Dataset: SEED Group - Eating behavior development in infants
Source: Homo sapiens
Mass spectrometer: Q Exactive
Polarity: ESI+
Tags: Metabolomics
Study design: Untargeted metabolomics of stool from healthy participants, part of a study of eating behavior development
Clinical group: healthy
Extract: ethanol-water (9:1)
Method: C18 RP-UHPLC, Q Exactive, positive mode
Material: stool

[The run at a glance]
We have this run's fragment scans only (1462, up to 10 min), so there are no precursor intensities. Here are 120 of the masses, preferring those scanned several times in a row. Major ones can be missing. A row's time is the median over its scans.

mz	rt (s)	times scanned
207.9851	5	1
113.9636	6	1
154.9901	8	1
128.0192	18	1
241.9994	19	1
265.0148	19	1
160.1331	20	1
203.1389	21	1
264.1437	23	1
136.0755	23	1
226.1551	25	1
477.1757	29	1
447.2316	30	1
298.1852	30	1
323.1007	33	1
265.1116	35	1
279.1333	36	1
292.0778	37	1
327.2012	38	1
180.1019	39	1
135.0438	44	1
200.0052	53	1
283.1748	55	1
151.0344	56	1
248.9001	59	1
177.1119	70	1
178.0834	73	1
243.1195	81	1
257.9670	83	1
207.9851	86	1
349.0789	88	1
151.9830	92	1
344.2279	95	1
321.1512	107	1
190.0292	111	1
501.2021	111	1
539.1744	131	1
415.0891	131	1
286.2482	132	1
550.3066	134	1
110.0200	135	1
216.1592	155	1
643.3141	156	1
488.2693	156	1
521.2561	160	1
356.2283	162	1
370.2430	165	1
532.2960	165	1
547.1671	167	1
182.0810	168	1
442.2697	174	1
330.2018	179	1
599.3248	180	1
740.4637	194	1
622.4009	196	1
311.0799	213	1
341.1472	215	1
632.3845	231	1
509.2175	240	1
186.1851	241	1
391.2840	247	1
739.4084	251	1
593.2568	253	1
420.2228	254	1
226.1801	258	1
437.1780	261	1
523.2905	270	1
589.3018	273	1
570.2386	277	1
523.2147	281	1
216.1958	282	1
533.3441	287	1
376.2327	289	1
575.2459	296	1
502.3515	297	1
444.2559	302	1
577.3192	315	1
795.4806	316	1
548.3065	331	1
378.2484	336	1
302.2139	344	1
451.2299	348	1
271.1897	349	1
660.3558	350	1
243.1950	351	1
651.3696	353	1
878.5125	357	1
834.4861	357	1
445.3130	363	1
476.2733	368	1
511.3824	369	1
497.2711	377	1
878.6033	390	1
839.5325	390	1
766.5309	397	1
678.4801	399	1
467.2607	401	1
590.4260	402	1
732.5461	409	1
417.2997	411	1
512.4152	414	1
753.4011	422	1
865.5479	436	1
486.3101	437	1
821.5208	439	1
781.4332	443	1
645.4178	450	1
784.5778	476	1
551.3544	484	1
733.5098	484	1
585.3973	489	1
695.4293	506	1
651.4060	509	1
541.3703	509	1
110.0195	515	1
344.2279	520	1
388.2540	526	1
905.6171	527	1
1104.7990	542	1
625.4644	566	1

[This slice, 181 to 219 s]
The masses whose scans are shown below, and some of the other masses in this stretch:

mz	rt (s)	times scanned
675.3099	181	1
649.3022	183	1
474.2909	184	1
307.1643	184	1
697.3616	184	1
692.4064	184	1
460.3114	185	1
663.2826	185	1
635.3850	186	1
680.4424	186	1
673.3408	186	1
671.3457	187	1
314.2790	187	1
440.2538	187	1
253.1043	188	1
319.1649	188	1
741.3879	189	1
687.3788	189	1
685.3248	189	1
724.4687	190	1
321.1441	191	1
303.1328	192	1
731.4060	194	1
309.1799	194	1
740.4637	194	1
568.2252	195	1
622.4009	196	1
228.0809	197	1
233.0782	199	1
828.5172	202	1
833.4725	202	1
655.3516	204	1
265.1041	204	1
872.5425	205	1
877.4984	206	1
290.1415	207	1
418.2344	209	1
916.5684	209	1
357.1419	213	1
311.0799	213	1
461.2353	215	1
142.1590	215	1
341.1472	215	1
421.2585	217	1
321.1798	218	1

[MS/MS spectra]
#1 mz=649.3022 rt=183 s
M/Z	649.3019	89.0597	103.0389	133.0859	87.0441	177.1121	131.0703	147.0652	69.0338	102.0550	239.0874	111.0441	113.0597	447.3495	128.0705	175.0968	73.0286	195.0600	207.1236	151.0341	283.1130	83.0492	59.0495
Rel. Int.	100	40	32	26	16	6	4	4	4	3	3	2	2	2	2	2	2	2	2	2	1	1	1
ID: Small ions: 147.0652 C6H11O4+, 131.0703 C6H11O3+, 113.0597 C6H9O2+, 111.0441 C6H7O2+, 103.0389 C4H7O3+, 102.0550 C4H8NO2+, 89.0597 C4H9O2+, 87.0441 C4H7O2+, 69.0338 C4H5O+.

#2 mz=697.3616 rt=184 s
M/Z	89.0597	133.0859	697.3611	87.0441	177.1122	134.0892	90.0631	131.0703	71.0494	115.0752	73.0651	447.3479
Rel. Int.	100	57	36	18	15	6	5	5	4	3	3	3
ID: Tentative composition C32H57O16+. A better scan would help confirm this.
Assigned peaks: 697.3611 = C32H57O16+ precursor; 177.1122 = C8H17O4+; 131.0703 = C6H11O3+; 89.0597 = C4H9O2+; 87.0441 = C4H7O2+

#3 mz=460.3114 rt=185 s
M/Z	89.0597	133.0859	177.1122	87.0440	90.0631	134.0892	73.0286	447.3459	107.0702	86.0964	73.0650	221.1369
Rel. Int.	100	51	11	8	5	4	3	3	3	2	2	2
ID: Ion C20H46NO10+, likely [M+NH4]+ of C20H42O10; structure open. Class: Organooxygen compounds.
Assigned peaks: 177.1122 = C8H17O4+; 89.0597 = C4H9O2+; 87.0440 = C4H7O2+
Chance of each structure for C20H42O10 [M+NH4]+: PEG-10EO, CCOCCOCCOCCOCCOCCOCCOCCOCCOCCO, p=0.49; something else, p=0.51

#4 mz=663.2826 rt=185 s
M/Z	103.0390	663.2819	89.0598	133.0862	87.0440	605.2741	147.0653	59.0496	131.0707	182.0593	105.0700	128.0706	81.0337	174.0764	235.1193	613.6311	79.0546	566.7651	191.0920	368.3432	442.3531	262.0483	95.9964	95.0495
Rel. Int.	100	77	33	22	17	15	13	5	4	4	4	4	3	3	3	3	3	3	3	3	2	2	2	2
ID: Small ions: 147.0653 C6H11O4+, 103.0390 C4H7O3+, 89.0598 C4H9O2+, 87.0440 C4H7O2+, 59.0496 C3H7O+. Formula candidates: C25H47N2O18+ 0.32.

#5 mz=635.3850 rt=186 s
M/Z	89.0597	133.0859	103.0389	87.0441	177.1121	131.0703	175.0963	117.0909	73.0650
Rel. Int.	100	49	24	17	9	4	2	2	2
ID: Likely HO-PEG14-OH, OCCOCCOCCOCCOCCOCCOCCOCCOCCOCCOCCOCCOCCOCCO (C28H58O15, [M+H]+).
Assigned peaks: 177.1121 = C8H17O4+ from *CCOCCOCCOCCO; 131.0703 = C6H11O3+; 103.0389 = C4H7O3+; 89.0597 = C4H9O2+ from *CCOCCO; 87.0441 = C4H7O2+
Chance of each structure for C28H58O15 [M+H]+: HO-PEG14-OH, OCCOCCOCCOCCOCCOCCOCCOCCOCCOCCOCCOCCOCCOCCO, p=0.82; something else, p=0.18

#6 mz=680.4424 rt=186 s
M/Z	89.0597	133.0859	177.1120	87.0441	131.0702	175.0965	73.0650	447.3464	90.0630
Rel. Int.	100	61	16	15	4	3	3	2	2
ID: Ion C30H66NO15+, likely [M+NH4]+ of C30H62O15; structure open.
Assigned peaks: 177.1120 = C8H17O4+; 131.0702 = C6H11O3+; 89.0597 = C4H9O2+; 87.0441 = C4H7O2+
Chance of each structure for C30H62O15 [M+NH4]+: CCOCCOCCOCCOCCOCCOCCOCCOCCOCCOCCOCCOCCOCCOCCO, p=0.43; OCCOCCOCCOCCOCCOCCOCCCCOCCOCCOCCOCCOCCOCCOCCO, p=0.17; something else, p=0.40

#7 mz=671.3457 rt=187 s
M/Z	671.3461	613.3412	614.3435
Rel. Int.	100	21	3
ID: Tentative composition C28H56NaO16+. A better scan would help confirm this.

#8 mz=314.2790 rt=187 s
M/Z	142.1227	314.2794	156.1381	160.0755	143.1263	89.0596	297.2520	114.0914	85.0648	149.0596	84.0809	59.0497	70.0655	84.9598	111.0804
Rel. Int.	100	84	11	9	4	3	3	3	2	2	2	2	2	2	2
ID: Ion C17H36N3O2+, likely [M+H]+ of C17H35N3O2; structure open.
Assigned peaks: 314.2794 = C17H36N3O2+ precursor; 156.1381 = C9H18NO+; 142.1227 = C8H16NO+

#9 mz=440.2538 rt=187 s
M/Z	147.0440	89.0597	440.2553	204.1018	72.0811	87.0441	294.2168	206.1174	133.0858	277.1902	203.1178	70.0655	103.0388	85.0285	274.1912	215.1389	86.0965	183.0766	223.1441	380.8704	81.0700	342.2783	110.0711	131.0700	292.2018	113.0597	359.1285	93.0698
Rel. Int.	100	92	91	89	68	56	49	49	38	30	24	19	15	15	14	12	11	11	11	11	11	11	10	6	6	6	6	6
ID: Ion C25H34N3O4+, likely [M+H]+ of C25H33N3O4; structure open.
Assigned peaks: 440.2553 = C25H34N3O4+ precursor; 294.2168 = C16H28N3O2+; 292.2018 = C16H26N3O2+; 277.1902 = C16H25N2O2+; 274.1912 = C16H24N3O+; 223.1441 = C12H19N2O2+; 215.1389 = C10H19N2O3+; 206.1174 = C12H16NO2+; 204.1018 = C12H14NO2+; 203.1178 = C12H15N2O+; 183.0766 = C8H11N2O3+; 147.0440 = C9H7O2+; 131.0700 = C6H11O3+; 113.0597 = C6H9O2+; 110.0711 = C5H8N3+; 103.0388 = C4H7O3+; 93.0698 = C7H9+; 87.0441 = C4H7O2+; 86.0965 = C5H12N+; 85.0285 = C4H5O2+; 81.0700 = C6H9+; 72.0811 = C4H10N+; 70.0655 = C4H8N+
Chance of each structure for C25H33N3O4 [M+H]+: O=C(C=Cc1ccc(O)cc1)NCCCCNCCCNC(=O)CCc1ccc(O)cc1 (in silico), p=0.10; NCCCCN(CCCNC(=O)C=Cc1ccc(O)cc1)C(=O)CCc1ccc(O)cc1 (in silico), p=0.04; something else, p=0.86

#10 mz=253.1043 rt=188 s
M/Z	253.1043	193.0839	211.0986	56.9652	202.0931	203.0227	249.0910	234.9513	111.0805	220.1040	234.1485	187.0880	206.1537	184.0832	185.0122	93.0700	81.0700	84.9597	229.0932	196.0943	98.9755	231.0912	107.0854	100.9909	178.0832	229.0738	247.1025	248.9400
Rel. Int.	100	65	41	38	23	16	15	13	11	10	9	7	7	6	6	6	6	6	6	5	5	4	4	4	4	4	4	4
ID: Tentative composition C11H18NaO5+.

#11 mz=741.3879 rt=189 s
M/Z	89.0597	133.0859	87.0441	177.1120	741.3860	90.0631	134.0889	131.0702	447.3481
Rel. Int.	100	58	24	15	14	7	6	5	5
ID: Small ions: 89.0597 C4H9O2+, 87.0441 C4H7O2+. Formula candidates: C34H61O17+ 0.22.

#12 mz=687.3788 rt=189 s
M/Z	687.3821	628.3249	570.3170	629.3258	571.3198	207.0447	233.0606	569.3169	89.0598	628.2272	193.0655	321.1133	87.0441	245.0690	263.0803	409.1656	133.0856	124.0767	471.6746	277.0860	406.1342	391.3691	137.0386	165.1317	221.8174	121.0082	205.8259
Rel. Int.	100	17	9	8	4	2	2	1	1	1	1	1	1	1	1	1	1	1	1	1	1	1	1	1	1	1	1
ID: Small ions: 89.0598 C4H9O2+, 87.0441 C4H7O2+.

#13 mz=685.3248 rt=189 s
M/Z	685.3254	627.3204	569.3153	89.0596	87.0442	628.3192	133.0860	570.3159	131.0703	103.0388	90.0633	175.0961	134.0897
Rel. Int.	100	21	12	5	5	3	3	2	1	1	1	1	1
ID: Tentative composition C28H54NaO17+.
Assigned peaks: 685.3254 = C28H54NaO17+ precursor; 131.0703 = C6H11O3+; 89.0596 = C4H9O2+; 87.0442 = C4H7O2+

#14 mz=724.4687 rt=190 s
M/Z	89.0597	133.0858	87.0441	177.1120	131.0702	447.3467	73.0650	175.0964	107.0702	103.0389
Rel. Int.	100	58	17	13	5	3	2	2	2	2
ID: Tentative composition C32H70NO16+.
Assigned peaks: 177.1120 = C8H17O4+; 131.0702 = C6H11O3+; 89.0597 = C4H9O2+; 87.0441 = C4H7O2+
Chance of each structure for C32H66O16 [M+NH4]+: OCCOCCOCCOCCOCCOCCOCCOCCCCOCCOCCOCCOCCOCCOCCOCCO (in silico), p=0.11; CCOCCOCCOCCOCCOCCOCCOCCOCCOCCOCCOCCOCCOCCOCCOCCO, p=0.04; something else, p=0.85

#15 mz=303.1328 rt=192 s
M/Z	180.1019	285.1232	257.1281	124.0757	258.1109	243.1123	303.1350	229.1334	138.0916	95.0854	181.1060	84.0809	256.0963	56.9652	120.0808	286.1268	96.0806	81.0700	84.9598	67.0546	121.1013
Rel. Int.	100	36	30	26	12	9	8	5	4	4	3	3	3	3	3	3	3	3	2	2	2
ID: Ion C16H19N2O4+, likely [M+H]+ of C16H18N2O4; structure open.
Assigned peaks: 303.1350 = C16H19N2O4+ precursor; 285.1232 = C16H17N2O3+ loss of H2O; 257.1281 = C15H17N2O2+ loss of CH2O2; 243.1123 = C14H15N2O2+ loss of C2H4O2; 229.1334 = C14H17N2O+ loss of C2H2O3; 180.1019 = C10H14NO2+; 138.0916 = C8H12NO+; 124.0757 = C7H10NO+
Chance of each structure for C16H18N2O4 [M+H]+: C=CC1=C(C)C(=CC2=C(C)C(CCC(=O)O)C(=O)N2)NC1=O, p=0.17; something else, p=0.83

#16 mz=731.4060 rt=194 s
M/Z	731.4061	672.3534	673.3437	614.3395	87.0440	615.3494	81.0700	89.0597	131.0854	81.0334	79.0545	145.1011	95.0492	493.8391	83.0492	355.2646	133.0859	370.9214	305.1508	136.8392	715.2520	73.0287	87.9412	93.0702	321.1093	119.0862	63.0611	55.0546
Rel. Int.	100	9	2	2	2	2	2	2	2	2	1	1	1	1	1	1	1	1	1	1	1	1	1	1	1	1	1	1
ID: Small ions: 145.1011 C11H13+, 131.0854 C10H11+, 95.0492 C6H7O+, 93.0702 C7H9+, 89.0597 C4H9O2+, 87.0440 C4H7O2+, 83.0492 C5H7O+, 81.0700 C6H9+, 81.0334 C5H5O+, 79.0545 C6H7+, 73.0287 C3H5O2+, 55.0546 C4H7+.

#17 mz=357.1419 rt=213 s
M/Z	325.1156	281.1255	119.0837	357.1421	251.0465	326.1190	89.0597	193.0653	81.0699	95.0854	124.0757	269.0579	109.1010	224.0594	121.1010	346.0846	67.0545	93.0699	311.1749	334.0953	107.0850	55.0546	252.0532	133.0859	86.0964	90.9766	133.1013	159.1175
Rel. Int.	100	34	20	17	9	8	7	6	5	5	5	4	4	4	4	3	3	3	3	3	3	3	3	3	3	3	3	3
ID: Ion C17H22N2NaO5+, likely [M+Na]+ of C17H22N2O5; structure open.
Assigned peaks: 357.1421 = C17H22N2NaO5+ precursor; 325.1156 = C16H18N2NaO4+ loss of CH4O; 281.1255 = C15H18N2NaO2+ loss of C2H4O3; 193.0653 = C14H9O+; 124.0757 = C7H10NO+; 95.0854 = C7H11+; 81.0699 = C6H9+

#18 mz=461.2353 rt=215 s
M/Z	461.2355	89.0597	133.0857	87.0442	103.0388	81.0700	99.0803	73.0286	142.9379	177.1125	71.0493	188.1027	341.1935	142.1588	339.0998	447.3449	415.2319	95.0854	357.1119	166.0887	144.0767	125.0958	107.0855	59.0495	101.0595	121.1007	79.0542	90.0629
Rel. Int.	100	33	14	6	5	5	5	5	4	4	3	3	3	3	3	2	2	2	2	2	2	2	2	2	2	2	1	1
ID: Ion C20H38NaO10+, likely [M+Na]+ of C20H38O10; structure open. Another ion of the same compound would help confirm this.
Assigned peaks: 461.2355 = C20H38NaO10+ precursor; 341.1935 = C16H30NaO6+; 177.1125 = C8H17O4+; 125.0958 = C8H13O+; 121.1007 = C9H13+; 107.0855 = C8H11+; 103.0388 = C4H7O3+; 101.0595 = C5H9O2+; 99.0803 = C6H11O+; 95.0854 = C7H11+; 89.0597 = C4H9O2+; 87.0442 = C4H7O2+; 81.0700 = C6H9+; 73.0286 = C3H5O2+; 71.0493 = C4H7O+; 59.0495 = C3H7O+

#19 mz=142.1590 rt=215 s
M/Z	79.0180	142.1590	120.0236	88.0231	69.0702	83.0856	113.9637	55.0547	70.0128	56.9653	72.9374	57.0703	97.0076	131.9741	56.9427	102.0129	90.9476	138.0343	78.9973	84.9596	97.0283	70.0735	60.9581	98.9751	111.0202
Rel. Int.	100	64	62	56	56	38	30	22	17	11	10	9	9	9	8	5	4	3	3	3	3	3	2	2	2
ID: Composition C9H20N+; not identified further. Much of the strong signal is not assigned to this ion.

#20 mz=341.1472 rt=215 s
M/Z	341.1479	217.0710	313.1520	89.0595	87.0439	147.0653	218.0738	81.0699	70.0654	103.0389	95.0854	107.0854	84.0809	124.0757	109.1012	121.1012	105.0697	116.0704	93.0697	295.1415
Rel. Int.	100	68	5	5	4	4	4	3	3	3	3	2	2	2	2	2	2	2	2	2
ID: Tentative composition C17H22N2NaO4+. A better scan would help confirm this.
Assigned peaks: 341.1479 = C17H22N2NaO4+ precursor; 313.1520 = C16H22N2NaO3+ loss of CO; 217.0710 = C10H12NNaO3+•; 147.0653 = C6H11O4+; 103.0389 = C4H7O3+; 87.0439 = C4H7O2+; 81.0699 = C6H9+; 70.0654 = C4H8N+

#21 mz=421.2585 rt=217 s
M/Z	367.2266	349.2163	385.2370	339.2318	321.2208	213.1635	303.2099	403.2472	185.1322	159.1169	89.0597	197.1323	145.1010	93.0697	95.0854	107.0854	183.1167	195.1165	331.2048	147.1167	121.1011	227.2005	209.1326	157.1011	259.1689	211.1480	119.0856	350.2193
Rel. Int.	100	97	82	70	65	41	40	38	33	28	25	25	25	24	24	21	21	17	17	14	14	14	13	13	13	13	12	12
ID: Composition C24H37O6+; not identified further. Class: Steroids and steroid derivatives.
Assigned peaks: 403.2472 = C24H35O5+ loss of H2O; 385.2370 = C24H33O4+ loss of 2 H2O; 367.2266 = C24H31O3+ loss of 3 H2O; 349.2163 = C24H29O2+; 339.2318 = C23H31O2+; 331.2048 = C24H27O+; 321.2208 = C23H29O+; 303.2099 = C23H27+; 259.1689 = C17H23O2+; 227.2005 = C14H27O2+; 213.1635 = C16H21+; 211.1480 = C16H19+; 209.1326 = C16H17+; 197.1323 = C15H17+; 195.1165 = C15H15+; 185.1322 = C14H17+; 183.1167 = C14H15+; 159.1169 = C12H15+; 157.1011 = C12H13+; 147.1167 = C11H15+; 145.1010 = C11H13+; 121.1011 = C9H13+; 119.0856 = C9H11+; 107.0854 = C8H11+; 95.0854 = C7H11+; 93.0697 = C7H9+

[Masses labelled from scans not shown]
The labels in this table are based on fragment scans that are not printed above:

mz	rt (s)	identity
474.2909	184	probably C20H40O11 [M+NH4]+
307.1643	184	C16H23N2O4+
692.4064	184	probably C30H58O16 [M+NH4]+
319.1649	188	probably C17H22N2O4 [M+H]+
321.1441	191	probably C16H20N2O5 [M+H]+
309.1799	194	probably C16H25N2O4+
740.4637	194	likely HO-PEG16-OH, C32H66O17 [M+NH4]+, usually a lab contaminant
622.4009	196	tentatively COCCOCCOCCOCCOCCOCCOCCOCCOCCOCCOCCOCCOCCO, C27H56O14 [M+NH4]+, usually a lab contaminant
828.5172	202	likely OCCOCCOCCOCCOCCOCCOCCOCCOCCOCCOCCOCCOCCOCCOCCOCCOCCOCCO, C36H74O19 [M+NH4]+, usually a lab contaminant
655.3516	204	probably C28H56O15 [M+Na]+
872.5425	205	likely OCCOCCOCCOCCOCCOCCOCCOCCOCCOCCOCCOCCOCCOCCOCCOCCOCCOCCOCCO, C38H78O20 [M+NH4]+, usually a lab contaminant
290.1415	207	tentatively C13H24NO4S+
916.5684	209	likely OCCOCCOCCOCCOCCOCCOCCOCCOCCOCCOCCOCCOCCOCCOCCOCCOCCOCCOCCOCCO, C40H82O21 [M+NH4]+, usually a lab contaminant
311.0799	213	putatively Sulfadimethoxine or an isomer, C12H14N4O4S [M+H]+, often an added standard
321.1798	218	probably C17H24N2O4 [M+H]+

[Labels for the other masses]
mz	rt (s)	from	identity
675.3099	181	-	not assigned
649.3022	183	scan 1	not assigned
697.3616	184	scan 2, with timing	tentatively C32H57O16+, though it may just be [M+Na]+ of the molecule that gives 692.4064 (C30H58O16)
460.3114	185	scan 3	probably C20H42O10 [M+NH4]+
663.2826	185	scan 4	not assigned
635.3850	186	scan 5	likely HO-PEG14-OH, C28H58O15 [M+H]+, usually a lab contaminant
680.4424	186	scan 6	probably C30H62O15 [M+NH4]+, in a PEG-type series, so probably a contaminant
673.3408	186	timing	probably [M+K]+ of the molecule that gives 635.3850 (likely HO-PEG14-OH), usually a lab contaminant
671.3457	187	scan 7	tentatively C28H56NaO16+
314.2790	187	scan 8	probably C17H35N3O2 [M+H]+
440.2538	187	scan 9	probably C25H33N3O4 [M+H]+
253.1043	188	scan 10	tentatively C11H18NaO5+
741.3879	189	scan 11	not assigned
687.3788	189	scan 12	not assigned
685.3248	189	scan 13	tentatively C28H54NaO17+
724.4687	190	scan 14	tentatively C32H70NO16+, in a PEG-type series, so probably a contaminant
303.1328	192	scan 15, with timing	probably [M+H-H2O]+ of the molecule that gives 321.1441 (C16H20N2O5)
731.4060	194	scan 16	not assigned
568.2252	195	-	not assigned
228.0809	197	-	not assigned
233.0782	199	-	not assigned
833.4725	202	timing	probably [M+Na]+ of the molecule that gives 828.5172 (C36H74O19), usually a lab contaminant
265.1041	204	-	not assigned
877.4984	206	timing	probably [M+Na]+ of the molecule that gives 872.5425 (C38H78O20), usually a lab contaminant
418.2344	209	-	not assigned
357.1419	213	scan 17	probably C17H22N2O5 [M+Na]+
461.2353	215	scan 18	probably C20H38O10 [M+Na]+
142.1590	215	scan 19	probably C9H20N+ (the spectrum may be mixed)
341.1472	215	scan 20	tentatively C17H22N2NaO4+
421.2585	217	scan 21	C24H37O6+

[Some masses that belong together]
- At 186 s, 2 masses probably come from one molecule, likely HO-PEG14-OH (C28H58O15), usually a lab contaminant: 635.3850 [M+H]+ and 673.3408 [M+K]+.
- At 191 s, 2 masses probably come from one molecule, C16H20N2O5: 321.1441 [M+H]+ and 303.1328 [M+H-H2O]+.
- At 202 s, 2 masses probably come from one molecule, likely OCCOCCOCCOCCOCCOCCOCCOCCOCCOCCOCCOCCOCCOCCOCCOCCOCCOCCO (C36H74O19), usually a lab contaminant: 828.5172 [M+NH4]+ and 833.4725 [M+Na]+.
- At 205 s, 2 masses probably come from one molecule, likely OCCOCCOCCOCCOCCOCCOCCOCCOCCOCCOCCOCCOCCOCCOCCOCCOCCOCCOCCO (C38H78O20), usually a lab contaminant: 872.5425 [M+NH4]+ and 877.4984 [M+Na]+.